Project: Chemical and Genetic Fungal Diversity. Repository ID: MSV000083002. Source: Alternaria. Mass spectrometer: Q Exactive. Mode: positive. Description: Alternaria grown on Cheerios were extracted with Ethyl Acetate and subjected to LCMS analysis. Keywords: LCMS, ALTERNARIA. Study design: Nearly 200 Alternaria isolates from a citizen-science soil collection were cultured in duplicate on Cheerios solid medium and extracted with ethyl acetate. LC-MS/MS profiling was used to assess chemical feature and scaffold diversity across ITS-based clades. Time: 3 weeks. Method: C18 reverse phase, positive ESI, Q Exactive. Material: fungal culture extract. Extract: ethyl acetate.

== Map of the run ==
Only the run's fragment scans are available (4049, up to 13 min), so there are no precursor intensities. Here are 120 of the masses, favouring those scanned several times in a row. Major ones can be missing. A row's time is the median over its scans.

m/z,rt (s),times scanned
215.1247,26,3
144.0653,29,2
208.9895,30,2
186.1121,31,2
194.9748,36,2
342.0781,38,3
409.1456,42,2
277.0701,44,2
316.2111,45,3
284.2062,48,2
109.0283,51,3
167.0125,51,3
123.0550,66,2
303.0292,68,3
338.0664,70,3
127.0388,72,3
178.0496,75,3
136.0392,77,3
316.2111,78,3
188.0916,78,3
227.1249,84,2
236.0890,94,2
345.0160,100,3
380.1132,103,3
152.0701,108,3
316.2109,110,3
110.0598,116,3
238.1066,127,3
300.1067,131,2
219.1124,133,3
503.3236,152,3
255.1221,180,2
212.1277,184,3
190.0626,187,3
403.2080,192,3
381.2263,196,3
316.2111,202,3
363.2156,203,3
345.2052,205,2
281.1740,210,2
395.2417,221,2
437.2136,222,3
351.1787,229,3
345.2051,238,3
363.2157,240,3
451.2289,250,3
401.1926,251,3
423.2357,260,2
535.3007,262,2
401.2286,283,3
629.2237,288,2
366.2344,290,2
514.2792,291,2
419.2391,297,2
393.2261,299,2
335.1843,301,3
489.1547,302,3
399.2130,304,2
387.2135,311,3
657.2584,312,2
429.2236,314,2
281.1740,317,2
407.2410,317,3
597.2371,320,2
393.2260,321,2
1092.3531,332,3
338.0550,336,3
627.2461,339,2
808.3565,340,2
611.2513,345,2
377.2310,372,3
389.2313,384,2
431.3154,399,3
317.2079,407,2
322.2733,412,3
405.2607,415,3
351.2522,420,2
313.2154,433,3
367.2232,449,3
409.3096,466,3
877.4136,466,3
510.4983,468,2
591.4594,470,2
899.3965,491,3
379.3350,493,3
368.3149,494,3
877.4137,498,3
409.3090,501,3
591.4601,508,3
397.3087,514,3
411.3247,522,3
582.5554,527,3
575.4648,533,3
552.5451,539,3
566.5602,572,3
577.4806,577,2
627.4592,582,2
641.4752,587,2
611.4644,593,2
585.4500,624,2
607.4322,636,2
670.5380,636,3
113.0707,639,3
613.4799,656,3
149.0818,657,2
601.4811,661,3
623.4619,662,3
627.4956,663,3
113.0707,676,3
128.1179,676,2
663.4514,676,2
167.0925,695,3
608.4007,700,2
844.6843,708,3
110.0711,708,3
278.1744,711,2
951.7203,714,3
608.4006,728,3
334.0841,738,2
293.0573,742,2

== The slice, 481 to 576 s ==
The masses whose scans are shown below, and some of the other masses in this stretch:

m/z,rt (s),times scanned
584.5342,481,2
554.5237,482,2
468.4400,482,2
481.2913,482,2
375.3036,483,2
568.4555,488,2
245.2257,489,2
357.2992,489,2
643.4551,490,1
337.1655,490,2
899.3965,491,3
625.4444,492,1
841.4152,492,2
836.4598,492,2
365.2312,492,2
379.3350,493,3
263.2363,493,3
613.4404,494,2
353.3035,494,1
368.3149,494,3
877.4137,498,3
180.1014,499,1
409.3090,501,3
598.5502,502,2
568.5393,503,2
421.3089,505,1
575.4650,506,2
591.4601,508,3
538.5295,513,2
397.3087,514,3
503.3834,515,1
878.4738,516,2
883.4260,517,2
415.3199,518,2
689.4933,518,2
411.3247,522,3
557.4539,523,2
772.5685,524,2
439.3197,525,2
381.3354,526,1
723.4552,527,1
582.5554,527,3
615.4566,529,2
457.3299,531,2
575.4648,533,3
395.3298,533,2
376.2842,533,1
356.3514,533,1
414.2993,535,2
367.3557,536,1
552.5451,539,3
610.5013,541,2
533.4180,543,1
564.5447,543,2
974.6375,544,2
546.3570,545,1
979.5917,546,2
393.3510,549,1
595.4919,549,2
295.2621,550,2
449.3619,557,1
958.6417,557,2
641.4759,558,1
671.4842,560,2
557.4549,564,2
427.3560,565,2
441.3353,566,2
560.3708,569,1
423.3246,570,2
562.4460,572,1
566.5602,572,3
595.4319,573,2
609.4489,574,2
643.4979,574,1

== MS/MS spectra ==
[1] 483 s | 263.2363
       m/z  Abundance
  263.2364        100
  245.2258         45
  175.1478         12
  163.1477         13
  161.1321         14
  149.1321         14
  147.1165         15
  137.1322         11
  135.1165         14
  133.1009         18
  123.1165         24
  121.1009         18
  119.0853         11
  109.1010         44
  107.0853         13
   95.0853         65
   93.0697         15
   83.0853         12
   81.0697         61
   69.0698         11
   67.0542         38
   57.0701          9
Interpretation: Ion formula C18H31O+; adduct and structure open. Class: Fatty Acyls.
Peaks:
- 57.0701 = C4H9+
- 67.0542 = C5H7+
- 69.0698 = C5H9+
- 81.0697 = C6H9+
- 83.0853 = C6H11+
- 93.0697 = C7H9+
- 95.0853 = C7H11+
- 107.0853 = C8H11+
- 109.1010 = C8H13+
- 119.0853 = C9H11+
- 123.1165 = C9H15+
- 133.1009 = C10H13+
- 135.1165 = C10H15+
- 137.1322 = C10H17+
- 147.1165 = C11H15+
- 149.1321 = C11H17+
- 161.1321 = C12H17+
- 163.1477 = C12H19+
- 175.1478 = C13H19+ loss of C5H12O
- 245.2258 = C18H29+ loss of H2O
- 263.2364 = C18H31O+ precursor

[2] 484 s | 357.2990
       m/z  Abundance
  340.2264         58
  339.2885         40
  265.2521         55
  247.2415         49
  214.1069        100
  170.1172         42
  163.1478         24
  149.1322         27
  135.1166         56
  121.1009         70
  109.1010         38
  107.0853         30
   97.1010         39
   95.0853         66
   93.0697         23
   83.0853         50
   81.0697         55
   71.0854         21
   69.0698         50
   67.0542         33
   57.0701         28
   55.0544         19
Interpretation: Ion formula C21H41O4+; adduct and structure open.
Peaks:
- 55.0544 = C4H7+
- 57.0701 = C4H9+
- 67.0542 = C5H7+
- 69.0698 = C5H9+
- 71.0854 = C5H11+
- 81.0697 = C6H9+
- 83.0853 = C6H11+
- 93.0697 = C7H9+
- 95.0853 = C7H11+
- 97.1010 = C7H13+
- 107.0853 = C8H11+
- 109.1010 = C8H13+
- 135.1166 = C10H15+
- 149.1322 = C11H17+
- 163.1478 = C12H19+
- 247.2415 = C18H31+
- 265.2521 = C18H33O+ loss of C3H8O3
- 339.2885 = C21H39O3+ loss of H2O

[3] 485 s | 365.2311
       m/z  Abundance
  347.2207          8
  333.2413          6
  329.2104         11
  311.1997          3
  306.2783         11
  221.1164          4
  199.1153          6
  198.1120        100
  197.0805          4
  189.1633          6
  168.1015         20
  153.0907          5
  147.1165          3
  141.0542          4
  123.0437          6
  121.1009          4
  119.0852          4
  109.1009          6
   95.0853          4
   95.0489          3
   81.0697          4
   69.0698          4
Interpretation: Ion C21H33O5+, likely [M+H]+ of C21H32O5; structure open. Much of the strong signal is not assigned to this ion.

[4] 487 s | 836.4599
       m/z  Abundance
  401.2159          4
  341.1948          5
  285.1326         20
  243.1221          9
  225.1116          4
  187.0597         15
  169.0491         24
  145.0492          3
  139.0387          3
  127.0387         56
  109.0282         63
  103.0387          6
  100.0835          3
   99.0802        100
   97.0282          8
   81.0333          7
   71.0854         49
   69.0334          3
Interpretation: Small ions: 169.0491 C8H9O4+, 127.0387 C6H7O3+, 109.0282 C6H5O2+, 103.0387 C4H7O3+, 99.0802 C6H11O+, 97.0282 C5H5O2+, 81.0333 C5H5O+, 71.0854 C5H11+. Formula: undetermined. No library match.

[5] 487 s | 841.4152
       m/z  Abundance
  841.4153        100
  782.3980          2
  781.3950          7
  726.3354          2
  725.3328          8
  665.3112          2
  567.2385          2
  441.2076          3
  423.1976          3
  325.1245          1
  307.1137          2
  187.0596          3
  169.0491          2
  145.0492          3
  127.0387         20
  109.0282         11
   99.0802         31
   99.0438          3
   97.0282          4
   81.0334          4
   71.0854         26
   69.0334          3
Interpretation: Tentative composition C40H66NaO17+.
Peaks:
- 69.0334 = C4H5O+
- 71.0854 = C5H11+
- 81.0334 = C5H5O+
- 97.0282 = C5H5O2+
- 99.0438 = C5H7O2+
- 99.0802 = C6H11O+
- 109.0282 = C6H5O2+
- 127.0387 = C6H7O3+
- 145.0492 = C6H9O4+
- 169.0491 = C8H9O4+
- 187.0596 = C8H11O5+
- 307.1137 = C14H20NaO6+
- 325.1245 = C14H22NaO7+
- 423.1976 = C20H32NaO8+
- 441.2076 = C20H34NaO9+
- 567.2385 = C26H40NaO12+
- 665.3112 = C32H50NaO13+
- 725.3328 = C34H54NaO15+
- 781.3950 = C38H62NaO15+ loss of C2H4O2
- 841.4153 = C40H66NaO17+ precursor

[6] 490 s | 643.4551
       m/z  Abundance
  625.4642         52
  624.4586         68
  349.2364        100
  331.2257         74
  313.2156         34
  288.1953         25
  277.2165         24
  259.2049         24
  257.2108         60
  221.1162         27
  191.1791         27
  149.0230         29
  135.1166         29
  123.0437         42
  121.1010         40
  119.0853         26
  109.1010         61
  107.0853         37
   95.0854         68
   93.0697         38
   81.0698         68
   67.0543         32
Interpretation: Ion formula C39H63O7+; adduct and structure open.
Peaks:
- 67.0543 = C5H7+
- 81.0698 = C6H9+
- 93.0697 = C7H9+
- 95.0854 = C7H11+
- 107.0853 = C8H11+
- 109.1010 = C8H13+
- 119.0853 = C9H11+
- 123.0437 = C7H7O2+
- 135.1166 = C10H15+
- 149.0230 = C8H5O3+
- 191.1791 = C14H23+
- 221.1162 = C13H17O3+
- 257.2108 = C15H29O3+
- 259.2049 = C18H27O+
- 277.2165 = C18H29O2+
- 313.2156 = C21H29O2+
- 331.2257 = C21H31O3+
- 349.2364 = C21H33O4+

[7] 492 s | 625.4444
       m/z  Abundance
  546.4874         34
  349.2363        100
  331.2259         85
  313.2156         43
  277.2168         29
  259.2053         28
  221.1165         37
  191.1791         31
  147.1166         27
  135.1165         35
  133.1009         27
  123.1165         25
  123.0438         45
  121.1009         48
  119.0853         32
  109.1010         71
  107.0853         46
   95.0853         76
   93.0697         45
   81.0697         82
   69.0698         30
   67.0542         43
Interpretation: Tentative composition C39H61O6+.
Peaks:
- 67.0542 = C5H7+
- 69.0698 = C5H9+
- 81.0697 = C6H9+
- 93.0697 = C7H9+
- 95.0853 = C7H11+
- 107.0853 = C8H11+
- 109.1010 = C8H13+
- 119.0853 = C9H11+
- 123.0438 = C7H7O2+
- 123.1165 = C9H15+
- 133.1009 = C10H13+
- 135.1165 = C10H15+
- 147.1166 = C11H15+
- 191.1791 = C14H23+
- 221.1165 = C13H17O3+
- 259.2053 = C18H27O+
- 313.2156 = C21H29O2+
- 331.2259 = C21H31O3+
- 349.2363 = C21H33O4+

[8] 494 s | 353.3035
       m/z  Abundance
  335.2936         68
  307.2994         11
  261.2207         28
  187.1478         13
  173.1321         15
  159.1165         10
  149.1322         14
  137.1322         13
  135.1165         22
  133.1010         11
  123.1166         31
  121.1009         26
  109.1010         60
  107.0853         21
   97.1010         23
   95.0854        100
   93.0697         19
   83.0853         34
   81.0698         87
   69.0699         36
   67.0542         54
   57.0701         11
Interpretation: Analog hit: FA 18:2;O | [M+H]+ | delta +56.0626 | +C4H8. That gives C22H40O3 ([M+H]+). Probably C4H8 more (longer chain); the site is not known. The formula is firmer than the structure.
Peaks:
- 57.0701 = C4H9+
- 67.0542 = C5H7+
- 69.0699 = C5H9+
- 81.0698 = C6H9+
- 83.0853 = C6H11+
- 93.0697 = C7H9+
- 95.0854 = C7H11+
- 97.1010 = C7H13+
- 107.0853 = C8H11+
- 109.1010 = C8H13+
- 123.1166 = C9H15+
- 133.1010 = C10H13+
- 135.1165 = C10H15+
- 137.1322 = C10H17+
- 149.1322 = C11H17+
- 159.1165 = C12H15+
- 173.1321 = C13H17+
- 187.1478 = C14H19+
- 335.2936 = C22H39O2+ loss of H2O

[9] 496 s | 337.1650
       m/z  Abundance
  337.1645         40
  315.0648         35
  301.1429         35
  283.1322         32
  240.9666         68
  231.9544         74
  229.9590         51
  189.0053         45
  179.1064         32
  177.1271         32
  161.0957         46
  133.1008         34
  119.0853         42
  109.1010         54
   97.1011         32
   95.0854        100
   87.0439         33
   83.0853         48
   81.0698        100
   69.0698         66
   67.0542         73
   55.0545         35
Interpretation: Precursor loses 2 H2O to 301.1429. Small ions: 133.1008 C10H13+, 119.0853 C9H11+, 109.1010 C8H13+, 97.1011 C7H13+, 95.0854 C7H11+, 87.0439 C4H7O2+, 83.0853 C6H11+, 81.0698 C6H9+, 69.0698 C5H9+, 67.0542 C5H7+, 55.0545 C4H7+. Formula: undetermined. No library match.

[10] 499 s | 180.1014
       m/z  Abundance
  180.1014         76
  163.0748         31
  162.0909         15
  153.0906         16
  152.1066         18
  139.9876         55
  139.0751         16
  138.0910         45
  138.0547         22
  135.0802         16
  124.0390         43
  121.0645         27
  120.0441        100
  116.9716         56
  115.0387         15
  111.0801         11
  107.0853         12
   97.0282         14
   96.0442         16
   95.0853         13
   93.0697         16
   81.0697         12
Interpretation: Tentative composition C10H14NO2+.
Peaks:
- 81.0697 = C6H9+ loss of C4H5NO2
- 93.0697 = C7H9+ loss of C3H5NO2
- 95.0853 = C7H11+ loss of C3H3NO2
- 96.0442 = C5H6NO+ loss of C5H8O
- 97.0282 = C5H5O2+ loss of C5H9N
- 107.0853 = C8H11+ loss of C2H3NO2
- 111.0801 = C7H11O+ loss of C3H3NO
- 120.0441 = C7H6NO+ loss of C3H8O
- 121.0645 = C8H9O+ loss of C2H5NO
- 124.0390 = C6H6NO2+ loss of C4H8
- 135.0802 = C9H11O+ loss of CH3NO
- 138.0547 = C7H8NO2+ loss of C3H6
- 138.0910 = C8H12NO+ loss of C2H2O
- 139.0751 = C8H11O2+ loss of C2H3N
- 152.1066 = C9H14NO+ loss of CO
- 153.0906 = C9H13O2+ loss of HCN
- 162.0909 = C10H12NO+ loss of H2O
- 163.0748 = C10H11O2+ loss of NH3
- 180.1014 = C10H14NO2+ precursor

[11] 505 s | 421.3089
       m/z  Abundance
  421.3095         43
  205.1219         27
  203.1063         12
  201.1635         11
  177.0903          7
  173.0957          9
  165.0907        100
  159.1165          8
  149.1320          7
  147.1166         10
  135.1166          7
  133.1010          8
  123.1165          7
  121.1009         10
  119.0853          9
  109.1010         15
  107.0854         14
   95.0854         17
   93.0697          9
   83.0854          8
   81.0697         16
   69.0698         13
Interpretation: Tentative composition C29H41O2+.
Peaks:
- 69.0698 = C5H9+
- 81.0697 = C6H9+
- 83.0854 = C6H11+
- 93.0697 = C7H9+
- 95.0854 = C7H11+
- 107.0854 = C8H11+
- 109.1010 = C8H13+
- 119.0853 = C9H11+
- 123.1165 = C9H15+
- 133.1010 = C10H13+
- 135.1166 = C10H15+
- 147.1166 = C11H15+
- 149.1320 = C11H17+
- 159.1165 = C12H15+
- 165.0907 = C10H13O2+
- 173.0957 = C12H13O+
- 177.0903 = C11H13O2+
- 201.1635 = C15H21+
- 203.1063 = C13H15O2+
- 205.1219 = C13H17O2+
- 421.3095 = C29H41O2+ precursor

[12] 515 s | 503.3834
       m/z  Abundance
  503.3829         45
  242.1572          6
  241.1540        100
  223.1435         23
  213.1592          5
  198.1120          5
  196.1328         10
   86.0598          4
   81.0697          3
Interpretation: Formula C30H50N2O4 ([M+H]+), rings plus double bonds: 7. No structure assigned.
Peaks:
- 196.1328 = C11H18NO2+
- 198.1120 = C10H16NO3+
- 213.1592 = C11H21N2O2+
- 223.1435 = C12H19N2O2+
- 241.1540 = C12H21N2O3+
- 503.3829 = C30H51N2O4+ precursor

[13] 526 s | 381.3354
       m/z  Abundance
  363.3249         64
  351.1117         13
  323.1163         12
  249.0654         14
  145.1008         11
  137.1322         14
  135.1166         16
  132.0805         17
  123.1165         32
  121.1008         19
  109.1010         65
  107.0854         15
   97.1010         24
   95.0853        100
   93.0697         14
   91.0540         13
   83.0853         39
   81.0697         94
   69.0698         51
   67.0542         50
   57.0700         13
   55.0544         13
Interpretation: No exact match. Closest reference: FA 18:1;O2 ([M+H-H2O]+ 297.2424), shifted by +84.0939 (+C6H12). That gives C24H45O3+. Suggests C6H12 more (longer chain). The formula is firmer than the structure.
Peaks:
- 55.0544 = C4H7+
- 57.0700 = C4H9+
- 67.0542 = C5H7+
- 69.0698 = C5H9+
- 81.0697 = C6H9+
- 83.0853 = C6H11+
- 91.0540 = C7H7+
- 93.0697 = C7H9+
- 95.0853 = C7H11+
- 97.1010 = C7H13+
- 107.0854 = C8H11+
- 109.1010 = C8H13+
- 123.1165 = C9H15+
- 135.1166 = C10H15+
- 137.1322 = C10H17+
- 145.1008 = C11H13+
- 363.3249 = C24H43O2+ loss of H2O

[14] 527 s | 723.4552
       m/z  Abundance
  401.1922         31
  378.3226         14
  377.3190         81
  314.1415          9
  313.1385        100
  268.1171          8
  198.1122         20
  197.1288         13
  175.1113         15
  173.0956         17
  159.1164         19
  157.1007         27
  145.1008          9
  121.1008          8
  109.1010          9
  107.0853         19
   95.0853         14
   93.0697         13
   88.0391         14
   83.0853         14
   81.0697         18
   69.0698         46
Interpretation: Small ions: 159.1164 C12H15+, 157.1007 C12H13+, 145.1008 C11H13+, 109.1010 C8H13+, 107.0853 C8H11+, 95.0853 C7H11+, 93.0697 C7H9+, 88.0391 C3H6NO2+, 83.0853 C6H11+, 81.0697 C6H9+, 69.0698 C5H9+. Formula: undetermined. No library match.

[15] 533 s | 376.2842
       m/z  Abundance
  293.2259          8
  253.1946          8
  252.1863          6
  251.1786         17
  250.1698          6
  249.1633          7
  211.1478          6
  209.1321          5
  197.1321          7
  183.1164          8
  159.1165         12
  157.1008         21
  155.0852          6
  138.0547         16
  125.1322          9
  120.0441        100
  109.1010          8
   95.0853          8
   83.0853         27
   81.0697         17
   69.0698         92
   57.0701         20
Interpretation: Tentatively 2-hexadecanoylaminobenzoic acid, CCCCCCCCCCCCCCCC(=O)Nc1ccccc1C(=O)O or a related isomer (C23H37NO3, [M+H]+). Class: Benzene and substituted derivatives.
Peaks:
- 57.0701 = C4H9+
- 69.0698 = C5H9+
- 81.0697 = C6H9+
- 83.0853 = C6H11+
- 95.0853 = C7H11+
- 109.1010 = C8H13+
- 120.0441 = C7H6NO+
- 125.1322 = C9H17+
- 138.0547 = C7H8NO2+
- 155.0852 = C12H11+
- 157.1008 = C12H13+
- 159.1165 = C12H15+
- 183.1164 = C14H15+
- 197.1321 = C15H17+
- 293.2259 = C22H29+

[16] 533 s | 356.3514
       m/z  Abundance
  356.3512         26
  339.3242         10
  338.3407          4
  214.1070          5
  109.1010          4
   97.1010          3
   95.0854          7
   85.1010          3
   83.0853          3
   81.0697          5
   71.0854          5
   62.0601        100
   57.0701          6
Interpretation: [M+H]+ of NAE 20:0, C22H45NO2 (rule-based lipid annotation).
Peaks:
- 57.0701 = C4H9+
- 62.0601 = C2H8NO+
- 71.0854 = C5H11+
- 81.0697 = C6H9+
- 95.0854 = C7H11+
- 109.1010 = C8H13+
- 338.3407 = C22H44NO+ loss of H2O
- 339.3242 = C22H43O2+ loss of NH3
- 356.3512 = C22H46NO2+ precursor

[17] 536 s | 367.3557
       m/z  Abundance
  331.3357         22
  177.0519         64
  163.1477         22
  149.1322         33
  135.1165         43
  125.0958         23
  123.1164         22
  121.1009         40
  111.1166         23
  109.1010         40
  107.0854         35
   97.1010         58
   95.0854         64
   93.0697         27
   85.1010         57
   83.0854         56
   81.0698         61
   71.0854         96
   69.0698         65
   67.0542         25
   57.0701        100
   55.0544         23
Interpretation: Ion formula C24H47O2+; adduct and structure open.
Peaks:
- 55.0544 = C4H7+
- 57.0701 = C4H9+
- 67.0542 = C5H7+
- 69.0698 = C5H9+
- 71.0854 = C5H11+
- 81.0698 = C6H9+
- 83.0854 = C6H11+
- 85.1010 = C6H13+
- 93.0697 = C7H9+
- 95.0854 = C7H11+
- 97.1010 = C7H13+
- 107.0854 = C8H11+
- 109.1010 = C8H13+
- 111.1166 = C8H15+
- 123.1164 = C9H15+
- 125.0958 = C8H13O+
- 135.1165 = C10H15+
- 149.1322 = C11H17+
- 163.1477 = C12H19+
- 331.3357 = C24H43+ loss of 2 H2O

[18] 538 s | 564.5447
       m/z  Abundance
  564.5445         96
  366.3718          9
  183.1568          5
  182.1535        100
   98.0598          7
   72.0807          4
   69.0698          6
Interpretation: Tentative composition C35H70N3O2+. This ion alone may not settle the call.
Peaks:
- 69.0698 = C5H9+
- 98.0598 = C5H8NO+
- 182.1535 = C11H20NO+
- 366.3718 = C24H48NO+
- 564.5445 = C35H70N3O2+ precursor

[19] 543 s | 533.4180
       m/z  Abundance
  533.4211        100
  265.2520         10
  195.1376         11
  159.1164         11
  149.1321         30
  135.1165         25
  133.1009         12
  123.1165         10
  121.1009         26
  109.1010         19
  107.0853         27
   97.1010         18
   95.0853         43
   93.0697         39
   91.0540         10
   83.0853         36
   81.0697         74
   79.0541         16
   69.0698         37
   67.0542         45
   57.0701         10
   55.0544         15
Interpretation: Ion formula C33H57O5+; adduct and structure open.
Peaks:
- 55.0544 = C4H7+
- 57.0701 = C4H9+
- 67.0542 = C5H7+
- 69.0698 = C5H9+
- 79.0541 = C6H7+
- 81.0697 = C6H9+
- 83.0853 = C6H11+
- 91.0540 = C7H7+
- 93.0697 = C7H9+
- 95.0853 = C7H11+
- 97.1010 = C7H13+
- 107.0853 = C8H11+
- 109.1010 = C8H13+
- 123.1165 = C9H15+
- 133.1009 = C10H13+
- 135.1165 = C10H15+
- 149.1321 = C11H17+
- 159.1164 = C12H15+
- 195.1376 = C12H19O2+
- 265.2520 = C18H33O+
- 533.4211 = C33H57O5+ precursor

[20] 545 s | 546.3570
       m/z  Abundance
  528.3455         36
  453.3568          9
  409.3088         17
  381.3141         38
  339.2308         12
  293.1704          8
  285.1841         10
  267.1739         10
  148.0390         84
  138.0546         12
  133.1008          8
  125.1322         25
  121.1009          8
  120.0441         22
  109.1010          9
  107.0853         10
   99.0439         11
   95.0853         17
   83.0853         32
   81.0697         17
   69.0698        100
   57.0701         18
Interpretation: Precursor ion composition C35H48NO4+; no structure assigned.
Peaks:
- 57.0701 = C4H9+
- 69.0698 = C5H9+
- 81.0697 = C6H9+
- 83.0853 = C6H11+
- 95.0853 = C7H11+
- 99.0439 = C5H7O2+
- 107.0853 = C8H11+
- 109.1010 = C8H13+
- 120.0441 = C7H6NO+
- 125.1322 = C9H17+
- 133.1008 = C10H13+
- 138.0546 = C7H8NO2+
- 148.0390 = C8H6NO2+
- 267.1739 = C19H23O+
- 285.1841 = C19H25O2+
- 339.2308 = C23H31O2+
- 381.3141 = C27H41O+
- 409.3088 = C28H41O2+
- 528.3455 = C35H46NO3+ loss of H2O

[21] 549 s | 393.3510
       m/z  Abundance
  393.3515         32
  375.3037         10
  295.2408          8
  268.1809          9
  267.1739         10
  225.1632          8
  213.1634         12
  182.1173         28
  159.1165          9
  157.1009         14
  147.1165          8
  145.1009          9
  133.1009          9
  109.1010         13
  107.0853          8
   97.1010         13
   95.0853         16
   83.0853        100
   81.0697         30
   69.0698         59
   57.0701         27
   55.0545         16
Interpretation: Tentative composition C29H45+.
Peaks:
- 55.0545 = C4H7+
- 57.0701 = C4H9+
- 69.0698 = C5H9+
- 81.0697 = C6H9+
- 83.0853 = C6H11+
- 95.0853 = C7H11+
- 97.1010 = C7H13+
- 107.0853 = C8H11+
- 109.1010 = C8H13+
- 133.1009 = C10H13+
- 145.1009 = C11H13+
- 147.1165 = C11H15+
- 157.1009 = C12H13+
- 159.1165 = C12H15+
- 213.1634 = C16H21+
- 225.1632 = C17H21+
- 295.2408 = C22H31+ loss of C7H14
- 393.3515 = C29H45+ precursor

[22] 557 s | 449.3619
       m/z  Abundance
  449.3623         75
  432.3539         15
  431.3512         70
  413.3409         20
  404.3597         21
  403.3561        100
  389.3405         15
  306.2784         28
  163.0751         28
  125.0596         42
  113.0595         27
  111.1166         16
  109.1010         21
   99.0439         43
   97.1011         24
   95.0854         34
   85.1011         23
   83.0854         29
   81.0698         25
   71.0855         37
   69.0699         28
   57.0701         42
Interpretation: Ion formula C28H49O4+; adduct and structure open.
Peaks:
- 57.0701 = C4H9+
- 69.0699 = C5H9+
- 71.0855 = C5H11+
- 81.0698 = C6H9+
- 83.0854 = C6H11+
- 85.1011 = C6H13+
- 95.0854 = C7H11+
- 97.1011 = C7H13+
- 99.0439 = C5H7O2+
- 109.1010 = C8H13+
- 111.1166 = C8H15+
- 113.0595 = C6H9O2+
- 125.0596 = C7H9O2+
- 163.0751 = C10H11O2+
- 389.3405 = C26H45O2+ loss of C2H4O2
- 403.3561 = C27H47O2+ loss of CH2O2
- 413.3409 = C28H45O2+ loss of 2 H2O
- 431.3512 = C28H47O3+ loss of H2O
- 449.3623 = C28H49O4+ precursor

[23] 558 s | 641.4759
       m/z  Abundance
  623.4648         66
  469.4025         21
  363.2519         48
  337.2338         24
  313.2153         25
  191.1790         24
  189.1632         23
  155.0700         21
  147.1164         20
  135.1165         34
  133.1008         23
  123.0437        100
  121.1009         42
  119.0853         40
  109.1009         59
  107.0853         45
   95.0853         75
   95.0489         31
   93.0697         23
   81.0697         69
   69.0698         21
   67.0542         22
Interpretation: Ion formula C40H65O6+; adduct and structure open.
Peaks:
- 67.0542 = C5H7+
- 69.0698 = C5H9+
- 81.0697 = C6H9+
- 93.0697 = C7H9+
- 95.0489 = C6H7O+
- 95.0853 = C7H11+
- 107.0853 = C8H11+
- 109.1009 = C8H13+
- 119.0853 = C9H11+
- 123.0437 = C7H7O2+
- 133.1008 = C10H13+
- 135.1165 = C10H15+
- 147.1164 = C11H15+
- 155.0700 = C8H11O3+
- 189.1632 = C14H21+
- 191.1790 = C14H23+
- 313.2153 = C21H29O2+
- 363.2519 = C22H35O4+
- 469.4025 = C32H53O2+
- 623.4648 = C40H63O5+ loss of H2O

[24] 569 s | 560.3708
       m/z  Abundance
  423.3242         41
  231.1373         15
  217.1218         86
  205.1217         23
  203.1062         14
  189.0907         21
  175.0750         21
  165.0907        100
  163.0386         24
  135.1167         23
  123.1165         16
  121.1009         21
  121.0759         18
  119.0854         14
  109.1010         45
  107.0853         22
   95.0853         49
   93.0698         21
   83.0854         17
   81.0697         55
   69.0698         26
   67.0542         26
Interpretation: Small ions: 165.0907 C10H13O2+, 135.1167 C10H15+, 123.1165 C9H15+, 121.0759 C7H9N2+, 119.0854 C9H11+, 109.1010 C8H13+, 107.0853 C8H11+, 95.0853 C7H11+, 93.0698 C7H9+, 83.0854 C6H11+, 81.0697 C6H9+, 69.0698 C5H9+, 67.0542 C5H7+. Ranked ion formulas (unconfirmed): C36H50NO4+, score 0.14. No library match.

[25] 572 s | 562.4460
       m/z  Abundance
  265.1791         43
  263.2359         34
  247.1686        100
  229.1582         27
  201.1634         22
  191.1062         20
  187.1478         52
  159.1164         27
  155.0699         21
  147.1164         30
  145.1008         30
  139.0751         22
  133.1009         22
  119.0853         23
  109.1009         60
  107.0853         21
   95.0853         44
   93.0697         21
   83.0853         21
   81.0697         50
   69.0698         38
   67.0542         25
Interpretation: Ion C34H60NO5+, likely [M+NH4]+ of C34H56O5; structure open.
Peaks:
- 67.0542 = C5H7+
- 69.0698 = C5H9+
- 81.0697 = C6H9+
- 83.0853 = C6H11+
- 93.0697 = C7H9+
- 95.0853 = C7H11+
- 107.0853 = C8H11+
- 109.1009 = C8H13+
- 119.0853 = C9H11+
- 133.1009 = C10H13+
- 139.0751 = C8H11O2+
- 145.1008 = C11H13+
- 147.1164 = C11H15+
- 155.0699 = C8H11O3+
- 159.1164 = C12H15+
- 187.1478 = C14H19+
- 191.1062 = C12H15O2+
- 201.1634 = C15H21+
- 229.1582 = C16H21O+
- 247.1686 = C16H23O2+
- 263.2359 = C18H31O+
- 265.1791 = C16H25O3+

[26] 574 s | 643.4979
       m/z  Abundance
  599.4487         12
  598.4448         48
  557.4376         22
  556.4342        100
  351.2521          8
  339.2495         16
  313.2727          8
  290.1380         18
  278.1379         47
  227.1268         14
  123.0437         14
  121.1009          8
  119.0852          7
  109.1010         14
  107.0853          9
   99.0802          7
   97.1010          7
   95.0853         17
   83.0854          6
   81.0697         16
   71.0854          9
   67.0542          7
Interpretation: Small ions: 123.0437 C7H7O2+, 119.0852 C9H11+, 109.1010 C8H13+, 107.0853 C8H11+, 99.0802 C6H11O+, 97.1010 C7H13+, 95.0853 C7H11+, 83.0854 C6H11+, 81.0697 C6H9+, 71.0854 C5H11+, 67.0542 C5H7+. Formula: undetermined. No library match.

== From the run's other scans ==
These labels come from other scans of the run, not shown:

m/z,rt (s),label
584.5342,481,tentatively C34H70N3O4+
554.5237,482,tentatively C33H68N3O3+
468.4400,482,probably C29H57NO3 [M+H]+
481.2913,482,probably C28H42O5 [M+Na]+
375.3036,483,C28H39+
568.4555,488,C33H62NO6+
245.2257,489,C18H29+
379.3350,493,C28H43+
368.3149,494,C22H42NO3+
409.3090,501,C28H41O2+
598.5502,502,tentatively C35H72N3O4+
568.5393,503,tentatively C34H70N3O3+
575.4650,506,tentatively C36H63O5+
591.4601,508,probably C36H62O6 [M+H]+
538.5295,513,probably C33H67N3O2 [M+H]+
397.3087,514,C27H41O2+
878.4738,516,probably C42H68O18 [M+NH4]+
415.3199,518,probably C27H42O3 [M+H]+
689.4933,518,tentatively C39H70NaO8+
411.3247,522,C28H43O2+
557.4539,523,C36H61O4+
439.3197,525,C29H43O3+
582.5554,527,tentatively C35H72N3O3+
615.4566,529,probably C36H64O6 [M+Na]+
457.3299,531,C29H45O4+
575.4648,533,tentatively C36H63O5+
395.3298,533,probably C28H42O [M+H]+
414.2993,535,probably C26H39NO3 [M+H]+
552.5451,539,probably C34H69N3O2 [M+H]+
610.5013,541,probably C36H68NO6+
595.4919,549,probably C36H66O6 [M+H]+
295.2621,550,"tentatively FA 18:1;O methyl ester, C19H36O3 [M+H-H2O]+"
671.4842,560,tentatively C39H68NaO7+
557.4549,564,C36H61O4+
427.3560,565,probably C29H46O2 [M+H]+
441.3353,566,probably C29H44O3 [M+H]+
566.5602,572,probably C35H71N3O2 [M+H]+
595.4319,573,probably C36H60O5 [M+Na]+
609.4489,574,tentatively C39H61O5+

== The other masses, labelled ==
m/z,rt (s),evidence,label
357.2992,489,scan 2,C21H41O4+
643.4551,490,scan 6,C39H63O7+
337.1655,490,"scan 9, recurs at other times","unknown (perhaps background, or a peak's tail)"
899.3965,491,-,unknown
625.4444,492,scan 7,tentatively C39H61O6+
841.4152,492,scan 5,tentatively C40H66NaO17+
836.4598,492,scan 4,unknown
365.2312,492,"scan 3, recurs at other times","probably C21H32O5 [M+H]+ (the spectrum may be mixed) (perhaps background, or a peak's tail)"
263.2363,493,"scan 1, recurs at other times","C18H31O+ (perhaps background, or a peak's tail)"
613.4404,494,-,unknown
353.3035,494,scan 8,probably C22H40O3 [M+H]+
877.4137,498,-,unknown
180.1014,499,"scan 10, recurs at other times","tentatively C10H14NO2+ (perhaps background, or a peak's tail)"
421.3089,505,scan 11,tentatively C29H41O2+
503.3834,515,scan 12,probably C30H50N2O4 [M+H]+
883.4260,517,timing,probably [M+Na]+ of the molecule that gives 878.4738 (C42H68O18)
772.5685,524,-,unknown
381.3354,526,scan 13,C24H45O3+
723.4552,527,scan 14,unknown
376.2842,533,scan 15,"tentatively 2-hexadecanoylaminobenzoic acid or an isomer, C23H37NO3 [M+H]+"
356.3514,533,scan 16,"NAE 20:0, C22H45NO2 [M+H]+"
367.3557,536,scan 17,C24H47O2+
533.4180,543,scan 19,C33H57O5+
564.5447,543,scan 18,tentatively C35H70N3O2+
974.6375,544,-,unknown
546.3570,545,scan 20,C35H48NO4+
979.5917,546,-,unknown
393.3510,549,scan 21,tentatively C29H45+
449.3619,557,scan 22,C28H49O4+
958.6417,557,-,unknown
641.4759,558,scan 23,C40H65O6+
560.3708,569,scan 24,unknown
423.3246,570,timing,probably [M+H-H2O]+ of the molecule that gives 441.3353 (C29H44O3)
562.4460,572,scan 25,probably C34H56O5 [M+NH4]+
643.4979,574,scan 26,unknown

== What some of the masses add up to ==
- At 516 s, 2 masses probably come from one molecule, C42H68O18: 878.4738 [M+NH4]+ and 883.4260 [M+Na]+.
- At 566 s, 2 masses probably come from one molecule, C29H44O3: 441.3353 [M+H]+ and 423.3246 [M+H-H2O]+.